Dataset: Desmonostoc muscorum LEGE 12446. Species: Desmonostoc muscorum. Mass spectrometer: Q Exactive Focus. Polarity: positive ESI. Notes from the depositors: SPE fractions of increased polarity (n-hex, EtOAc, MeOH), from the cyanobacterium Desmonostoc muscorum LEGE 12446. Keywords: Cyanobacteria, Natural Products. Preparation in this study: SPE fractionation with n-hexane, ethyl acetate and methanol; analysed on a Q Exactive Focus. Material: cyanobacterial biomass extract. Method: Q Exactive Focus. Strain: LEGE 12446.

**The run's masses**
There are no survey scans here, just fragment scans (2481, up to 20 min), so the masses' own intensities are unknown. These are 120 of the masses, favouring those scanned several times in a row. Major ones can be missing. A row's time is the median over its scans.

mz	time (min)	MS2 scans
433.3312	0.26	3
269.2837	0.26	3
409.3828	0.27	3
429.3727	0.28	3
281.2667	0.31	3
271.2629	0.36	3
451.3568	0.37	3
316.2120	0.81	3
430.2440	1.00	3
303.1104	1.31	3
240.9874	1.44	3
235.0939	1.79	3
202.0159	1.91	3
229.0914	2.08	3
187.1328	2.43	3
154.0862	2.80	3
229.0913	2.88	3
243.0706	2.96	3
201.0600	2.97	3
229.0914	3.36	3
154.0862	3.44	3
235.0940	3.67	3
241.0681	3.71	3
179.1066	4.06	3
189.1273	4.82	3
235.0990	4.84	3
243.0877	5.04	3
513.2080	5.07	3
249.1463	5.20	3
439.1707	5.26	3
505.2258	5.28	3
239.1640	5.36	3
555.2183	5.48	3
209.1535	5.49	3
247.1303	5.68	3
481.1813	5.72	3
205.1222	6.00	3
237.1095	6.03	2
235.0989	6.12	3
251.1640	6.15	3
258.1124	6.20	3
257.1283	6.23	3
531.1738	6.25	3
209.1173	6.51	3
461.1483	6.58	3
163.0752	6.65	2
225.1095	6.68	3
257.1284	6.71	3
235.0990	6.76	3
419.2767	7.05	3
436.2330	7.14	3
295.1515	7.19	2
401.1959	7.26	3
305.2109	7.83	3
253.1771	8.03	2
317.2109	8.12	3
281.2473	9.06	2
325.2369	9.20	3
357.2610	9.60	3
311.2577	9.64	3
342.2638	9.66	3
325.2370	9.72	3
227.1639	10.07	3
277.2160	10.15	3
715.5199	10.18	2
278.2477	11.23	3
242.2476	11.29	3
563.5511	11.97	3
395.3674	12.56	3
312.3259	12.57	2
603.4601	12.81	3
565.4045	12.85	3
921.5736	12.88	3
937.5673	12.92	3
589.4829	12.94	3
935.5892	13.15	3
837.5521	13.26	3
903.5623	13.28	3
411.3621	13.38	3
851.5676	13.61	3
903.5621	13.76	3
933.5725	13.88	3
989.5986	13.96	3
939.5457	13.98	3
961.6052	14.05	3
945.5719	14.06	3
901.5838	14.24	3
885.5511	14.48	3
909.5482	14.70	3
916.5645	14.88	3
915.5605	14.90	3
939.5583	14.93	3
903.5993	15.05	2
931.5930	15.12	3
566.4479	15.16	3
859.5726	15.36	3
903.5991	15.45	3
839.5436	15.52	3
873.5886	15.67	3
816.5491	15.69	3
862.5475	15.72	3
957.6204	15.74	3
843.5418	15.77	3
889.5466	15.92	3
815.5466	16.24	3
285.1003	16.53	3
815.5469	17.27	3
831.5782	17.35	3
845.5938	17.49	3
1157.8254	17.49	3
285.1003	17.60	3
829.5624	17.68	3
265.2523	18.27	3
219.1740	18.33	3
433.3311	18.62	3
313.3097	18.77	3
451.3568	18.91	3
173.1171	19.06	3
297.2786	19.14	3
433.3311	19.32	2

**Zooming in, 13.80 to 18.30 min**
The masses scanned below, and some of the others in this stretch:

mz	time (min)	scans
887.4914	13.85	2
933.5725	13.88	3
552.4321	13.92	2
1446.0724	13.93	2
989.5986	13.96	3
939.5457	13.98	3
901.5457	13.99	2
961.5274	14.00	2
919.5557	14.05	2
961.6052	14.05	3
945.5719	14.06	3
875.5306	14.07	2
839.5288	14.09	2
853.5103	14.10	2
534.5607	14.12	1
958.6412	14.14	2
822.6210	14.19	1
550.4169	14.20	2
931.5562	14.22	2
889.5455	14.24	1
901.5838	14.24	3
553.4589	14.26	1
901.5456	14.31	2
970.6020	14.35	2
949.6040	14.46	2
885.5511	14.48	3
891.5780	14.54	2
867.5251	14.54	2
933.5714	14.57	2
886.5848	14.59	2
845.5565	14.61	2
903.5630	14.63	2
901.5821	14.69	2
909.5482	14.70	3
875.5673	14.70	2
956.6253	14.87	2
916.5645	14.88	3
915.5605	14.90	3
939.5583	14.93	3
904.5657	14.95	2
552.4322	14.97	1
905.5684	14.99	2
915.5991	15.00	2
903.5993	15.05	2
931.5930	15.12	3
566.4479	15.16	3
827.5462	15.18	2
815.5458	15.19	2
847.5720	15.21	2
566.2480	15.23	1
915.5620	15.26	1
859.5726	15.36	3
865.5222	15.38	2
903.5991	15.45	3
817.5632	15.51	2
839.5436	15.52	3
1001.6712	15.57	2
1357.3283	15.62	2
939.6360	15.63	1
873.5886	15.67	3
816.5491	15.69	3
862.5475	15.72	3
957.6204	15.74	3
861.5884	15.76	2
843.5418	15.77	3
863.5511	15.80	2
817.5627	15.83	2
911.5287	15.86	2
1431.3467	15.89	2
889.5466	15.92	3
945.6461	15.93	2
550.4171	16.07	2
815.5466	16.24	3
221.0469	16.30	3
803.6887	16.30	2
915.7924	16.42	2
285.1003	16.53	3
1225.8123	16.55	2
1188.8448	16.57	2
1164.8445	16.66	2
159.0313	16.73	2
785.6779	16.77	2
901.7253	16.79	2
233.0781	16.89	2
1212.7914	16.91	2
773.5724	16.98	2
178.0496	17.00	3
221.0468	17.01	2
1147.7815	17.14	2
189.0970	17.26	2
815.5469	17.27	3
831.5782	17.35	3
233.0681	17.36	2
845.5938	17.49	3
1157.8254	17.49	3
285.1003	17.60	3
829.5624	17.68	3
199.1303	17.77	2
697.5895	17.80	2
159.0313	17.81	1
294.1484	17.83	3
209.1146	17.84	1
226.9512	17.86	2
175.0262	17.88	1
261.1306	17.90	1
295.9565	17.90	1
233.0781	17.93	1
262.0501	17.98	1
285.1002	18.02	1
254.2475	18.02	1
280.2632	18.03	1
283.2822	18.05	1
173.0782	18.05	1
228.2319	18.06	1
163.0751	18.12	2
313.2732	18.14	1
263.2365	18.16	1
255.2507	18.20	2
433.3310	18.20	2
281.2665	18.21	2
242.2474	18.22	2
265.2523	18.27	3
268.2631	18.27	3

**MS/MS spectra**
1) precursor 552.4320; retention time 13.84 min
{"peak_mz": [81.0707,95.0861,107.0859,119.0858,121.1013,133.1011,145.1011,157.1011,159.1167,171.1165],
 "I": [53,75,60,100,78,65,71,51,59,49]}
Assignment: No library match. No formula scored well. Fragments with one fitting formula: 119.0858 C9H11+, 107.0859 C8H11+, 95.0861 C7H11+, 81.0707 C6H9+.

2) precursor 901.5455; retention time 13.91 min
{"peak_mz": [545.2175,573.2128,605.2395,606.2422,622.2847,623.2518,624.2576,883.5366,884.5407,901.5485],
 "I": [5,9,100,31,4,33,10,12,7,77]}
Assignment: Ion formula probably C55H73N4O7+.

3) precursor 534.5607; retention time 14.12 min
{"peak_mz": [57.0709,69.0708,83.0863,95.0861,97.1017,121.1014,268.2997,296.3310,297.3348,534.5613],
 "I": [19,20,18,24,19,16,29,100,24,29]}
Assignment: The ion is C36H72NO+.
Fragment ions:
534.5613 C36H72NO+ precursor
121.1014 C9H13+
97.1017 C7H13+
95.0861 C7H11+
83.0863 C6H11+
69.0708 C5H9+
57.0709 C4H9+

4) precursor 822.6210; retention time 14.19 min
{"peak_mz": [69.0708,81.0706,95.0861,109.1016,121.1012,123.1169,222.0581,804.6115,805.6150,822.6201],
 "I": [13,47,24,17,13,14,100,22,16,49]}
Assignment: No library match. No formula scored well. Fragments with one fitting formula: 109.1016 C8H13+, 95.0861 C7H11+, 81.0706 C6H9+, 69.0708 C5H9+.

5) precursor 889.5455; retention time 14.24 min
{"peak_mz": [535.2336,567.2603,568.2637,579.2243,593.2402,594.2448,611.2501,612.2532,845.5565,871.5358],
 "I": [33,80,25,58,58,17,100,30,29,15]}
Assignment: Ion formula probably C54H73N4O7+.

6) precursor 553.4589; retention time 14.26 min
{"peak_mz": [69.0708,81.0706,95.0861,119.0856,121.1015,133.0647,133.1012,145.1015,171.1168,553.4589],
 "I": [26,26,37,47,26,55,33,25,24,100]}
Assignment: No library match. No formula scored well. Fragments with one fitting formula: 121.1015 C9H13+, 95.0861 C7H11+, 81.0706 C6H9+.

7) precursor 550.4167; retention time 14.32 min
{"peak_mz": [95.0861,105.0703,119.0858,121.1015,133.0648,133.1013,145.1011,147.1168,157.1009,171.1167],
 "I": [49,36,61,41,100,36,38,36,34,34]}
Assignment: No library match. No formula scored well. Fragments with one fitting formula: 121.1015 C9H13+, 119.0858 C9H11+, 105.0703 C8H9+, 95.0861 C7H11+.

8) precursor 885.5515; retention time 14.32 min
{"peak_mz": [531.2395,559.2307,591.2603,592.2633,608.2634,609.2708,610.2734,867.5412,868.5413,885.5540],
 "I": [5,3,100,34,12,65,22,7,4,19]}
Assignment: Ion formula probably C55H73N4O6+. This spectrum alone may not be enough to confirm it.

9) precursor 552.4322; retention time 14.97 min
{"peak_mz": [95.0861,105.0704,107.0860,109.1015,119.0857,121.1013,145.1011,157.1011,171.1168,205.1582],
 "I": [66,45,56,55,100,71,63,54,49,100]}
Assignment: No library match. No formula scored well. Fragments with one fitting formula: 109.1015 C8H13+, 107.0860 C8H11+, 105.0704 C8H9+, 95.0861 C7H11+.

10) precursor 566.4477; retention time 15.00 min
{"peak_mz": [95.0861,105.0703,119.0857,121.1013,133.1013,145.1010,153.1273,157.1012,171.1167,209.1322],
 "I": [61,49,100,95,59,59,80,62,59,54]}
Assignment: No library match. No formula scored well. Fragments with one fitting formula: 105.0703 C8H9+, 95.0861 C7H11+.

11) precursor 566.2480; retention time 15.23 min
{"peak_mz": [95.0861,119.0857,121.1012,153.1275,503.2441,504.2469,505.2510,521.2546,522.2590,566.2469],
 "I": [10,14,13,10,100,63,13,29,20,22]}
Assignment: Ion formula probably C31H37FN3O4S+.
Fragment ions:
566.2469 C31H37FN3O4S+ precursor
521.2546 C30H36FN3O2S+•
503.2441 C30H34FN3OS+•
153.1275 C10H17O+
121.1012 C9H13+
119.0857 C9H11+
95.0861 C7H11+

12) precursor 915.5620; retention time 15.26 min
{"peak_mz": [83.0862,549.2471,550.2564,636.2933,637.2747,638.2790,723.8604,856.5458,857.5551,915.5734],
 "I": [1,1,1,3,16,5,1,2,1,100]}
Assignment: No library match. No formula scored well. Fragments with one fitting formula: 83.0862 C6H11+.

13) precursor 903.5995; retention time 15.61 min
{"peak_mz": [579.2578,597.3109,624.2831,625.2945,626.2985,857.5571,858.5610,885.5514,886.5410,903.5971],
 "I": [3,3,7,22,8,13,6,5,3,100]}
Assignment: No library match. No formula scored well.

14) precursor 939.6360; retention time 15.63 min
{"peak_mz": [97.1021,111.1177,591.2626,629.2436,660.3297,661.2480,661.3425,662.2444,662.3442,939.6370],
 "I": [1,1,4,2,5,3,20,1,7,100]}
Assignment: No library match. No formula scored well. Fragments with one fitting formula: 111.1177 C8H15+, 97.1021 C7H13+.

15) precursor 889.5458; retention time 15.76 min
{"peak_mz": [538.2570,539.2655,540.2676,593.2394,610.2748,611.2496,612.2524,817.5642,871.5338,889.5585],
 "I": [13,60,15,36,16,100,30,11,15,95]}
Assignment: Likely formula C54H72N4O7 ([M+H]+, ion C54H73N4O7+).

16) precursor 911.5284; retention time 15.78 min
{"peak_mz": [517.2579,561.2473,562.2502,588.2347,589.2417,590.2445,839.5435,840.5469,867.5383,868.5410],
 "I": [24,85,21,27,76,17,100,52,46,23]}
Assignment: Appears at about the same time as scan 15, and the two masses fit one molecule, C54H72N4O7, as [M+H]+ there and [M+Na]+ here. The ion is then C54H72N4NaO7+.

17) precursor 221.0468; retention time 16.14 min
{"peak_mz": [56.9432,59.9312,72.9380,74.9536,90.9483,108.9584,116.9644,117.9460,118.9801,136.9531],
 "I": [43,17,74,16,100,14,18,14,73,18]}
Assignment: Likely inorganic or metal-containing ion.

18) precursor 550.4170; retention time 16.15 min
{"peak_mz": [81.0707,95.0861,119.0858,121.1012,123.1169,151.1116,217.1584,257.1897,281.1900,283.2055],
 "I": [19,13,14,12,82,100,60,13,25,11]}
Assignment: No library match. No formula scored well. Fragments with one fitting formula: 119.0858 C9H11+, 95.0861 C7H11+, 81.0707 C6H9+.

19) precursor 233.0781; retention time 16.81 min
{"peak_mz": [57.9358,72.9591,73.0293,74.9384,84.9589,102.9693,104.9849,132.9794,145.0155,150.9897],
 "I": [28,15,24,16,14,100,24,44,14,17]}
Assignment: Ion formula probably C11H14NaO4+. This spectrum alone may not be enough to confirm it. Some main peaks are unassigned, so the spectrum may be mixed.

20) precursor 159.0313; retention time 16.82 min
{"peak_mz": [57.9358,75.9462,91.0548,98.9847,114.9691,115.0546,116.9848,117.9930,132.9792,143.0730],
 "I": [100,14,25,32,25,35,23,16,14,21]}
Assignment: Likely nickel adduct ion: NiC6H13O+.

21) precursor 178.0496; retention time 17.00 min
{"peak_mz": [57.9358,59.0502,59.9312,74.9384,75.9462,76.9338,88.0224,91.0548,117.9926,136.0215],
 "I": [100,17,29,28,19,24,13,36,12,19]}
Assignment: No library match. No formula scored well. Fragments with one fitting formula: 91.0548 C7H7+. Commonly read as 91.0548 (benzyl or tropylium), though other structures fit.

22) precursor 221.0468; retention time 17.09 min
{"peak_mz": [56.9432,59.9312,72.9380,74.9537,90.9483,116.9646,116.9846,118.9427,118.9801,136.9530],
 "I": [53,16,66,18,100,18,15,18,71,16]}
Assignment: Likely inorganic or metal-containing ion.

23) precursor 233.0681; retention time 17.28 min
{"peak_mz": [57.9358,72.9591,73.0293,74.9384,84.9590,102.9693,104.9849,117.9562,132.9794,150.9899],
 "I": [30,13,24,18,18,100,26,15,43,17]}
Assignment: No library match. No formula scored well. Fragments with one fitting formula: 73.0293 C3H5O2+.

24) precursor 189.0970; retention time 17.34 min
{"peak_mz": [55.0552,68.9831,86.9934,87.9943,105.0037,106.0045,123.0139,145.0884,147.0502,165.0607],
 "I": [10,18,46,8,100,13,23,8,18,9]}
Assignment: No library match. No formula scored well. Mass differences fit C3H6 to 147.0502.

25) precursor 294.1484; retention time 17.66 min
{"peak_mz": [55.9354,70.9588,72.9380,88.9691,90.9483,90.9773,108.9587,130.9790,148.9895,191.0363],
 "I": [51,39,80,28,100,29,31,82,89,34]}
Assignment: Likely iron adduct ion: FeC13H29NONa+.

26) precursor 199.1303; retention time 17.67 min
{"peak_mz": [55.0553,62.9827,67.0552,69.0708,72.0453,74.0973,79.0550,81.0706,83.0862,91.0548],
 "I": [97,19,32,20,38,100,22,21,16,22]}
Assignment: Ion formula probably C9H20NaO3+.
Fragment ions:
83.0862 C6H11+
81.0706 C6H9+
79.0550 C6H7+
69.0708 C5H9+
67.0552 C5H7+
55.0553 C4H7+

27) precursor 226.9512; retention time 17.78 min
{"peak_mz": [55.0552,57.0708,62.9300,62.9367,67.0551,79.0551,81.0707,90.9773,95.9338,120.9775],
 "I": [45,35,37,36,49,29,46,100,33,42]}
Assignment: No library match. No formula scored well.

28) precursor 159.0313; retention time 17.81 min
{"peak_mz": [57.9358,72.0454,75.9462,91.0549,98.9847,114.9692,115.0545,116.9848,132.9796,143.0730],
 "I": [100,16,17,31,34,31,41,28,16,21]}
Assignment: Likely nickel adduct ion: NiC6H13O+.

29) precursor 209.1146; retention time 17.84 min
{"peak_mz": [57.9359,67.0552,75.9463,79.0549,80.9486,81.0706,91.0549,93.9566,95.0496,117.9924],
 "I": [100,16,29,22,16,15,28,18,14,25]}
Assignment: Likely formula C10H18O3 ([M+Na]+, ion C10H18NaO3+). Some main peaks are unassigned, so the spectrum may be mixed.

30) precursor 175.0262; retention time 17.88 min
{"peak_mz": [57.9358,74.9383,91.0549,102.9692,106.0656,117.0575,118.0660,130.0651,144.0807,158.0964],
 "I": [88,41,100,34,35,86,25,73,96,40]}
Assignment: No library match. No formula scored well.

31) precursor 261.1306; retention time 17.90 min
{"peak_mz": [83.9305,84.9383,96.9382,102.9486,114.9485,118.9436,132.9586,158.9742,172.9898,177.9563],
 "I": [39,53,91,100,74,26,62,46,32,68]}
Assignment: Likely inorganic or metal-containing ion.

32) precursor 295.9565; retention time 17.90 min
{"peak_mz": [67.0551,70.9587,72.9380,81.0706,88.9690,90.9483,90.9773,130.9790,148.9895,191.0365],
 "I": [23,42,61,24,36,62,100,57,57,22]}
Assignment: Likely iron adduct ion: FeC5H8N2O9+.

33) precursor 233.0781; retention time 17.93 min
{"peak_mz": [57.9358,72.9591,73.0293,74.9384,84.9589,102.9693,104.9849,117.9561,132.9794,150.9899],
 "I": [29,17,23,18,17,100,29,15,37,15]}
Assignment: Ion formula probably C11H14NaO4+. This spectrum alone may not be enough to confirm it. Some main peaks are unassigned, so the spectrum may be mixed.

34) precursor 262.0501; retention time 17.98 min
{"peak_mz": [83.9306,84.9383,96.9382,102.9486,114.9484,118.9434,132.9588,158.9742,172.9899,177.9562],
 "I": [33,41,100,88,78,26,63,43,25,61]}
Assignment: Likely inorganic or metal-containing ion.

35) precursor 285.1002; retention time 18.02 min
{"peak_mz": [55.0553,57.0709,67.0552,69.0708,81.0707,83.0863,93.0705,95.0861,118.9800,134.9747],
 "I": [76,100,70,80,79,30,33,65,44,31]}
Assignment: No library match. No formula scored well. Fragments with one fitting formula: 95.0861 C7H11+, 93.0705 C7H9+, 83.0863 C6H11+, 81.0707 C6H9+, 69.0708 C5H9+.

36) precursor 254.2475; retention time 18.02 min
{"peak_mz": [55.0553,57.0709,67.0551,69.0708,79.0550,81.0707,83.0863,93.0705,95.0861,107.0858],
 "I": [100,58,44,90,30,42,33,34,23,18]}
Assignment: The ion is C16H32NO+.
Fragment ions:
107.0858 C8H11+
95.0861 C7H11+
93.0705 C7H9+
83.0863 C6H11+
81.0707 C6H9+
79.0550 C6H7+
69.0708 C5H9+
67.0551 C5H7+
57.0709 C4H9+
55.0553 C4H7+

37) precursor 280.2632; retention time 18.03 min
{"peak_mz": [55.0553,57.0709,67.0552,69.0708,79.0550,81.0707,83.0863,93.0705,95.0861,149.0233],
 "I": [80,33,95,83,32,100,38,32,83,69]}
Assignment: The ion is C18H34NO+.
Fragment ions:
95.0861 C7H11+
93.0705 C7H9+
83.0863 C6H11+
81.0707 C6H9+
79.0550 C6H7+
69.0708 C5H9+
67.0552 C5H7+
57.0709 C4H9+
55.0553 C4H7+

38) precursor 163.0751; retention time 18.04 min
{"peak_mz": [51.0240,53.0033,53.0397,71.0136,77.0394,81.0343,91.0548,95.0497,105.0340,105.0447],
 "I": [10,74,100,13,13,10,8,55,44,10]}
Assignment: Likely formula C10H10O2 ([M+H]+, ion C10H11O2+).
Fragment ions:
105.0340 C7H5O+ (loss of C3H6O)
95.0497 C6H7O+ (loss of C4H4O)
91.0548 C7H7+ (loss of C3H4O2)
81.0343 C5H5O+ (loss of C5H6O)
77.0394 C6H5+ (loss of C4H6O2)
71.0136 C3H3O2+ (loss of C7H8)
53.0397 C4H5+
53.0033 C3HO+
51.0240 C4H3+
Candidates for C10H10O2 [M+H]+, with the chance of each:
0.09 Allyl benzoate, C=CCOC(=O)c1ccccc1
0.06 2-(oxiran-2-yl)-1-phenylethanone, O=C(CC1CO1)c1ccccc1
0.85 none of these

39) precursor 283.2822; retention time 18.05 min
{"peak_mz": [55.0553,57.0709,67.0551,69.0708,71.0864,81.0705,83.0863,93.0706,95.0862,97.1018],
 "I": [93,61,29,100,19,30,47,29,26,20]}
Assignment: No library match. No formula scored well. Fragments with one fitting formula: 83.0863 C6H11+, 81.0705 C6H9+, 71.0864 C5H11+, 69.0708 C5H9+, 67.0551 C5H7+.

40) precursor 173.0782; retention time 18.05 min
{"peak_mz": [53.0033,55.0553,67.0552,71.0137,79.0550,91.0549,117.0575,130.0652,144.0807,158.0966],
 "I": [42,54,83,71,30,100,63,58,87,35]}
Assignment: Ion formula probably C6H14NaO4+. Some main peaks are unassigned, so the spectrum may be mixed.

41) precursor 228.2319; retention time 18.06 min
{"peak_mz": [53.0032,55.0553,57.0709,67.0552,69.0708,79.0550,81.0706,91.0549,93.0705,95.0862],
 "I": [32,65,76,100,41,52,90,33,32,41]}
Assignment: [M+H]+ of C14H29NO; a weak lead is Tetradecanamide, CCCCCCCCCCCCCC(N)=O or something close to it.
Fragment ions:
95.0862 C7H11+
93.0705 C7H9+
81.0706 C6H9+
79.0550 C6H7+
69.0708 C5H9+
67.0552 C5H7+
57.0709 C4H9+
55.0553 C4H7+
Candidates for C14H29NO [M+H]+, with the chance of each:
0.36 Tetradecanamide, CCCCCCCCCCCCCC(N)=O
0.64 none of these

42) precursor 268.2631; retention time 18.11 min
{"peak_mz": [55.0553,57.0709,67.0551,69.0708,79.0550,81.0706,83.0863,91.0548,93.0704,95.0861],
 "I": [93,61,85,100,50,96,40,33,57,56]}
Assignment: Ion formula probably C17H34NO+. This spectrum alone may not be enough to confirm it.
Fragment ions:
95.0861 C7H11+
93.0704 C7H9+
91.0548 C7H7+
83.0863 C6H11+
81.0706 C6H9+
79.0550 C6H7+
69.0708 C5H9+
67.0551 C5H7+
57.0709 C4H9+
55.0553 C4H7+

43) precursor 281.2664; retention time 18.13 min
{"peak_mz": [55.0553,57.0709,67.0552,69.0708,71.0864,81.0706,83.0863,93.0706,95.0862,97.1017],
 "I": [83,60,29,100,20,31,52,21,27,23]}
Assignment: A weak lead: FA 18:2 amide, C18H33NO, [M+H]+. The selected precursor is its M+1 isotope peak.

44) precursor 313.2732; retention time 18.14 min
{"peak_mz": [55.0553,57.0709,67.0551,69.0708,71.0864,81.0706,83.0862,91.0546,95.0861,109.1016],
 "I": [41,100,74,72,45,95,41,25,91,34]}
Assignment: A weak lead: FA 18:1;O methyl ester, C19H36O3, [M+H]+.
Fragment ions:
109.1016 C8H13+
95.0861 C7H11+
91.0546 C7H7+
83.0862 C6H11+
81.0706 C6H9+
71.0864 C5H11+
69.0708 C5H9+
67.0551 C5H7+
57.0709 C4H9+
55.0553 C4H7+

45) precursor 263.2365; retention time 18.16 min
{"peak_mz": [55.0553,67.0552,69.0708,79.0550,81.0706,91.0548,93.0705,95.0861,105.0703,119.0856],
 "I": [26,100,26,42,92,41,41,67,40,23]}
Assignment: Likely formula C18H30O ([M+H]+, ion C18H31O+). Likely class: Fatty Acyls.
Fragment ions:
119.0856 C9H11+
105.0703 C8H9+
95.0861 C7H11+
93.0705 C7H9+
91.0548 C7H7+
81.0706 C6H9+
79.0550 C6H7+
69.0708 C5H9+
67.0552 C5H7+
55.0553 C4H7+

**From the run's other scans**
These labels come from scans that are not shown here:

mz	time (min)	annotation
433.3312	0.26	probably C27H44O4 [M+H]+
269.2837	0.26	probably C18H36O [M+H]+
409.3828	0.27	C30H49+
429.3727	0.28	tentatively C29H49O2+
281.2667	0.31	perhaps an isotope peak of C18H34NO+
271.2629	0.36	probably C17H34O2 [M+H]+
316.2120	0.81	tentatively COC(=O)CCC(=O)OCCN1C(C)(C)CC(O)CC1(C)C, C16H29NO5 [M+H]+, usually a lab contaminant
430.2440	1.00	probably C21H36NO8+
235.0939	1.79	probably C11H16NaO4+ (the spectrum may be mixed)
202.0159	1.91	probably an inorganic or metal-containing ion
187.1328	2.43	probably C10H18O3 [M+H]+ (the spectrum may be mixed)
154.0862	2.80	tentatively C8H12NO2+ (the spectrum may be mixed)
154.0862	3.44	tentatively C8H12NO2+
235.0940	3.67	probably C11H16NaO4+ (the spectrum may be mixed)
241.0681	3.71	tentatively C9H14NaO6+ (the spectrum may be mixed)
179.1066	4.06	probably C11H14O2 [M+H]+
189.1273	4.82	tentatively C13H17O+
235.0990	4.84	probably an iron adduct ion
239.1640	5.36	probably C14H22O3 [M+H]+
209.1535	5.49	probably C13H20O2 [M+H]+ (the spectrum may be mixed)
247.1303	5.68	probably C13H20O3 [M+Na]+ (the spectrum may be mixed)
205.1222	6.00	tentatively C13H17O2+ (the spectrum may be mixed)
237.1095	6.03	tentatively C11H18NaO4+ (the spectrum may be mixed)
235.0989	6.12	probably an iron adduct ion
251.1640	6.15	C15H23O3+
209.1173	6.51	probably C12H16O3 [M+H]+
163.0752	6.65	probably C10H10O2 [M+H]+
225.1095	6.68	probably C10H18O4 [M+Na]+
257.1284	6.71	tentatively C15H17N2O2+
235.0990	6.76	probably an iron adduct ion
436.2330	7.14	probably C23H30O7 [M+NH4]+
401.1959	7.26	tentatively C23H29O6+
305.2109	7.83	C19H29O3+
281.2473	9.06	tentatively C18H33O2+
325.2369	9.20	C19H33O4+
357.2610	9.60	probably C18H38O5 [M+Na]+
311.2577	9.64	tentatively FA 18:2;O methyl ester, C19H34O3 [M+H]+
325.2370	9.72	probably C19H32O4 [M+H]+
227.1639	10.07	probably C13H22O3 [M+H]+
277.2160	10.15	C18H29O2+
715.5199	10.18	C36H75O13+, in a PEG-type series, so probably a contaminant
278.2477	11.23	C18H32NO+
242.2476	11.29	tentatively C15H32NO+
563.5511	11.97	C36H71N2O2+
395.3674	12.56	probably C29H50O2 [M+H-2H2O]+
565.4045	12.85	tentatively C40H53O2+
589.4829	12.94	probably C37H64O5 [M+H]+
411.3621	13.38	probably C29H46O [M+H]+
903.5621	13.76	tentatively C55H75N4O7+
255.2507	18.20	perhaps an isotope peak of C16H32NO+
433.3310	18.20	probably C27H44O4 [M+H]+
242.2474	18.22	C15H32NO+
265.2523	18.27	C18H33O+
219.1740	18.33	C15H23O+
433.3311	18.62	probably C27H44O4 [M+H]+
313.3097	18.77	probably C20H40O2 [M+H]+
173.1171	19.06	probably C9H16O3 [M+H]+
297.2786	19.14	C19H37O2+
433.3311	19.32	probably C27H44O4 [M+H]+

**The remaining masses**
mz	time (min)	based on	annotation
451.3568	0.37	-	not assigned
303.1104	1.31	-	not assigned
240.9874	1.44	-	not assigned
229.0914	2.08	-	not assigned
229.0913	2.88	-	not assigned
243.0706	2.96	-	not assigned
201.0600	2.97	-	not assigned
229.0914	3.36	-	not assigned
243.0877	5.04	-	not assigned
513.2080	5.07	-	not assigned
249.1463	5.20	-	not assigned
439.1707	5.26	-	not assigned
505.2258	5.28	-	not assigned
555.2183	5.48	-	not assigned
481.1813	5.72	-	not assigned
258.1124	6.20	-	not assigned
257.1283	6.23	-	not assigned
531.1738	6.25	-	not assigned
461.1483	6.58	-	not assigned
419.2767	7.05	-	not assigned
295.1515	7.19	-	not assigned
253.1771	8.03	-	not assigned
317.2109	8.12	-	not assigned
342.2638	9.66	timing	probably [M+NH4]+ of the molecule that gives 325.2370 (C19H32O4)
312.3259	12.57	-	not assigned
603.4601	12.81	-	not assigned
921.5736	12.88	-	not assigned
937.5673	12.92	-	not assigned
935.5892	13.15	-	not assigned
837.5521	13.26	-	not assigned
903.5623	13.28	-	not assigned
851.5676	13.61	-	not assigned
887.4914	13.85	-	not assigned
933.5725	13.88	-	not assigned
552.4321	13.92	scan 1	not assigned
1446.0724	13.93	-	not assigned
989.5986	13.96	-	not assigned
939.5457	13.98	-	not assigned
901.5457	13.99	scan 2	tentatively C55H73N4O7+
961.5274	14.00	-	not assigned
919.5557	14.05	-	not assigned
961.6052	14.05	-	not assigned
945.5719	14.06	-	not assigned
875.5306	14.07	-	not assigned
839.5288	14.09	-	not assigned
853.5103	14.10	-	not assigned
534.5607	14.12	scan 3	C36H72NO+
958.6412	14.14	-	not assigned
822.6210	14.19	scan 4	not assigned
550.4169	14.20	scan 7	not assigned
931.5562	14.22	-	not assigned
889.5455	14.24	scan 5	tentatively C54H73N4O7+
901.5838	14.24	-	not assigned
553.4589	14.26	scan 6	not assigned
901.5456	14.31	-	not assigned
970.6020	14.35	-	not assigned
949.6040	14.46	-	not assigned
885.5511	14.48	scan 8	tentatively C55H73N4O6+
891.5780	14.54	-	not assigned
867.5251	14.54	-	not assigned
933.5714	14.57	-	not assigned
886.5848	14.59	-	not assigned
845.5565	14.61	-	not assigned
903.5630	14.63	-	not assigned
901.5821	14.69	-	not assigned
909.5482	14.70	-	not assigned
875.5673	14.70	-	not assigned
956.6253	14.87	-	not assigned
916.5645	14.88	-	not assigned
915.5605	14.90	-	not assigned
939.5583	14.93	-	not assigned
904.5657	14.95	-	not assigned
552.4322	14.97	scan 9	not assigned
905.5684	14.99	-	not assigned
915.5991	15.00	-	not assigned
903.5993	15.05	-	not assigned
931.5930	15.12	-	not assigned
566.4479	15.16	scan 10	not assigned
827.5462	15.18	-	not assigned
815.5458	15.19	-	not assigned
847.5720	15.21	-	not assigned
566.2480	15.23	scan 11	tentatively C31H37FN3O4S+
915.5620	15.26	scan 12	not assigned
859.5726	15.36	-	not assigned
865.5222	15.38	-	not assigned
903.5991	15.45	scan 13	not assigned
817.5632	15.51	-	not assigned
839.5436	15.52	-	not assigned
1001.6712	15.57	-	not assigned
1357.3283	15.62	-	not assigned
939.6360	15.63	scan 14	not assigned
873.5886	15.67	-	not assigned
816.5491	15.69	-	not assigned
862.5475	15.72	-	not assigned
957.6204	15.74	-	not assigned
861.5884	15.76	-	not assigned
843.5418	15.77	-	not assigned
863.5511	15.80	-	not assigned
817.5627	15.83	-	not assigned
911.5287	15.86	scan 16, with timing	probably [M+Na]+ of the molecule that gives 889.5466 (C54H72N4O7)
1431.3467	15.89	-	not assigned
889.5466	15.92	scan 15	probably C54H72N4O7 [M+H]+
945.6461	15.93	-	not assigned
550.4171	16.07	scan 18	not assigned
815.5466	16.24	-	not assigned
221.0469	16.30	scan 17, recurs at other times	probably an inorganic or metal-containing ion (perhaps background, or a peak's tail)
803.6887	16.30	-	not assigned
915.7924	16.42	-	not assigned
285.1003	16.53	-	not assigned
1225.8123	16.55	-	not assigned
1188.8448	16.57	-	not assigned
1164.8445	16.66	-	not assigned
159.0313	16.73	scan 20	probably a nickel adduct ion
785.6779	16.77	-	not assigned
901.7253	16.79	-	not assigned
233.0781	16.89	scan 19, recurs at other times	tentatively C11H14NaO4+ (the spectrum may be mixed) (perhaps background, or a peak's tail)
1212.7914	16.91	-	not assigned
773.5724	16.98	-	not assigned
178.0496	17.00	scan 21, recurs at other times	not assigned (perhaps background, or a peak's tail)
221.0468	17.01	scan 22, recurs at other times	probably an inorganic or metal-containing ion (perhaps background, or a peak's tail)
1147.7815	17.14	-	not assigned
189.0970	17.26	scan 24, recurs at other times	not assigned (perhaps background, or a peak's tail)
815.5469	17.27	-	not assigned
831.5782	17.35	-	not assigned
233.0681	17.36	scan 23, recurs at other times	not assigned (perhaps background, or a peak's tail)
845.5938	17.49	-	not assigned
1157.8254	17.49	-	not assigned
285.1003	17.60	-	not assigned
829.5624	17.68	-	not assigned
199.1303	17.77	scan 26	tentatively C9H20NaO3+
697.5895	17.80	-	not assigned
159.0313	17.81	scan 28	probably a nickel adduct ion
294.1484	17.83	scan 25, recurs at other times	probably an iron adduct ion (perhaps background, or a peak's tail)
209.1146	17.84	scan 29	probably C10H18O3 [M+Na]+ (the spectrum may be mixed)
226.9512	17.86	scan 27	not assigned
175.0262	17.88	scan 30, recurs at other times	not assigned (perhaps background, or a peak's tail)
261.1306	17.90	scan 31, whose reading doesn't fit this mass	not assigned
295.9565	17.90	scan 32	probably an iron adduct ion
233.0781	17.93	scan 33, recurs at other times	tentatively C11H14NaO4+ (the spectrum may be mixed) (perhaps background, or a peak's tail)
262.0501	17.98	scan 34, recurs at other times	probably an inorganic or metal-containing ion (perhaps background, or a peak's tail)
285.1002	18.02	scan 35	not assigned
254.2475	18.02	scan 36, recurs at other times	C16H32NO+ (perhaps background, or a peak's tail)
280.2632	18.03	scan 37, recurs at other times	C18H34NO+ (perhaps background, or a peak's tail)
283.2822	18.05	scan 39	not assigned
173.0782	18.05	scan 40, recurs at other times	tentatively C6H14NaO4+ (the spectrum may be mixed) (perhaps background, or a peak's tail)
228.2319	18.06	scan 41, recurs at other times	tentatively Tetradecanamide or an isomer, C14H29NO [M+H]+, usually a lab contaminant (perhaps background, or a peak's tail)
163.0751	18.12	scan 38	probably C10H10O2 [M+H]+
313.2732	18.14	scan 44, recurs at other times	tentatively FA 18:1;O methyl ester, C19H36O3 [M+H]+ (perhaps background, or a peak's tail)
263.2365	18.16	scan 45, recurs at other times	probably C18H30O [M+H]+ (perhaps background, or a peak's tail)
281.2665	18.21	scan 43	perhaps an isotope peak of C18H34NO+
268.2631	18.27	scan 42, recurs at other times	tentatively C17H34NO+ (perhaps background, or a peak's tail)
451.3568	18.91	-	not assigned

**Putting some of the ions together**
- At 9.72 min, 2 masses probably come from one molecule, C19H32O4: 325.2370 [M+H]+ and 342.2638 [M+NH4]+.
- At 15.92 min, 2 masses probably come from one molecule, C54H72N4O7: 889.5466 [M+H]+ and 911.5287 [M+Na]+.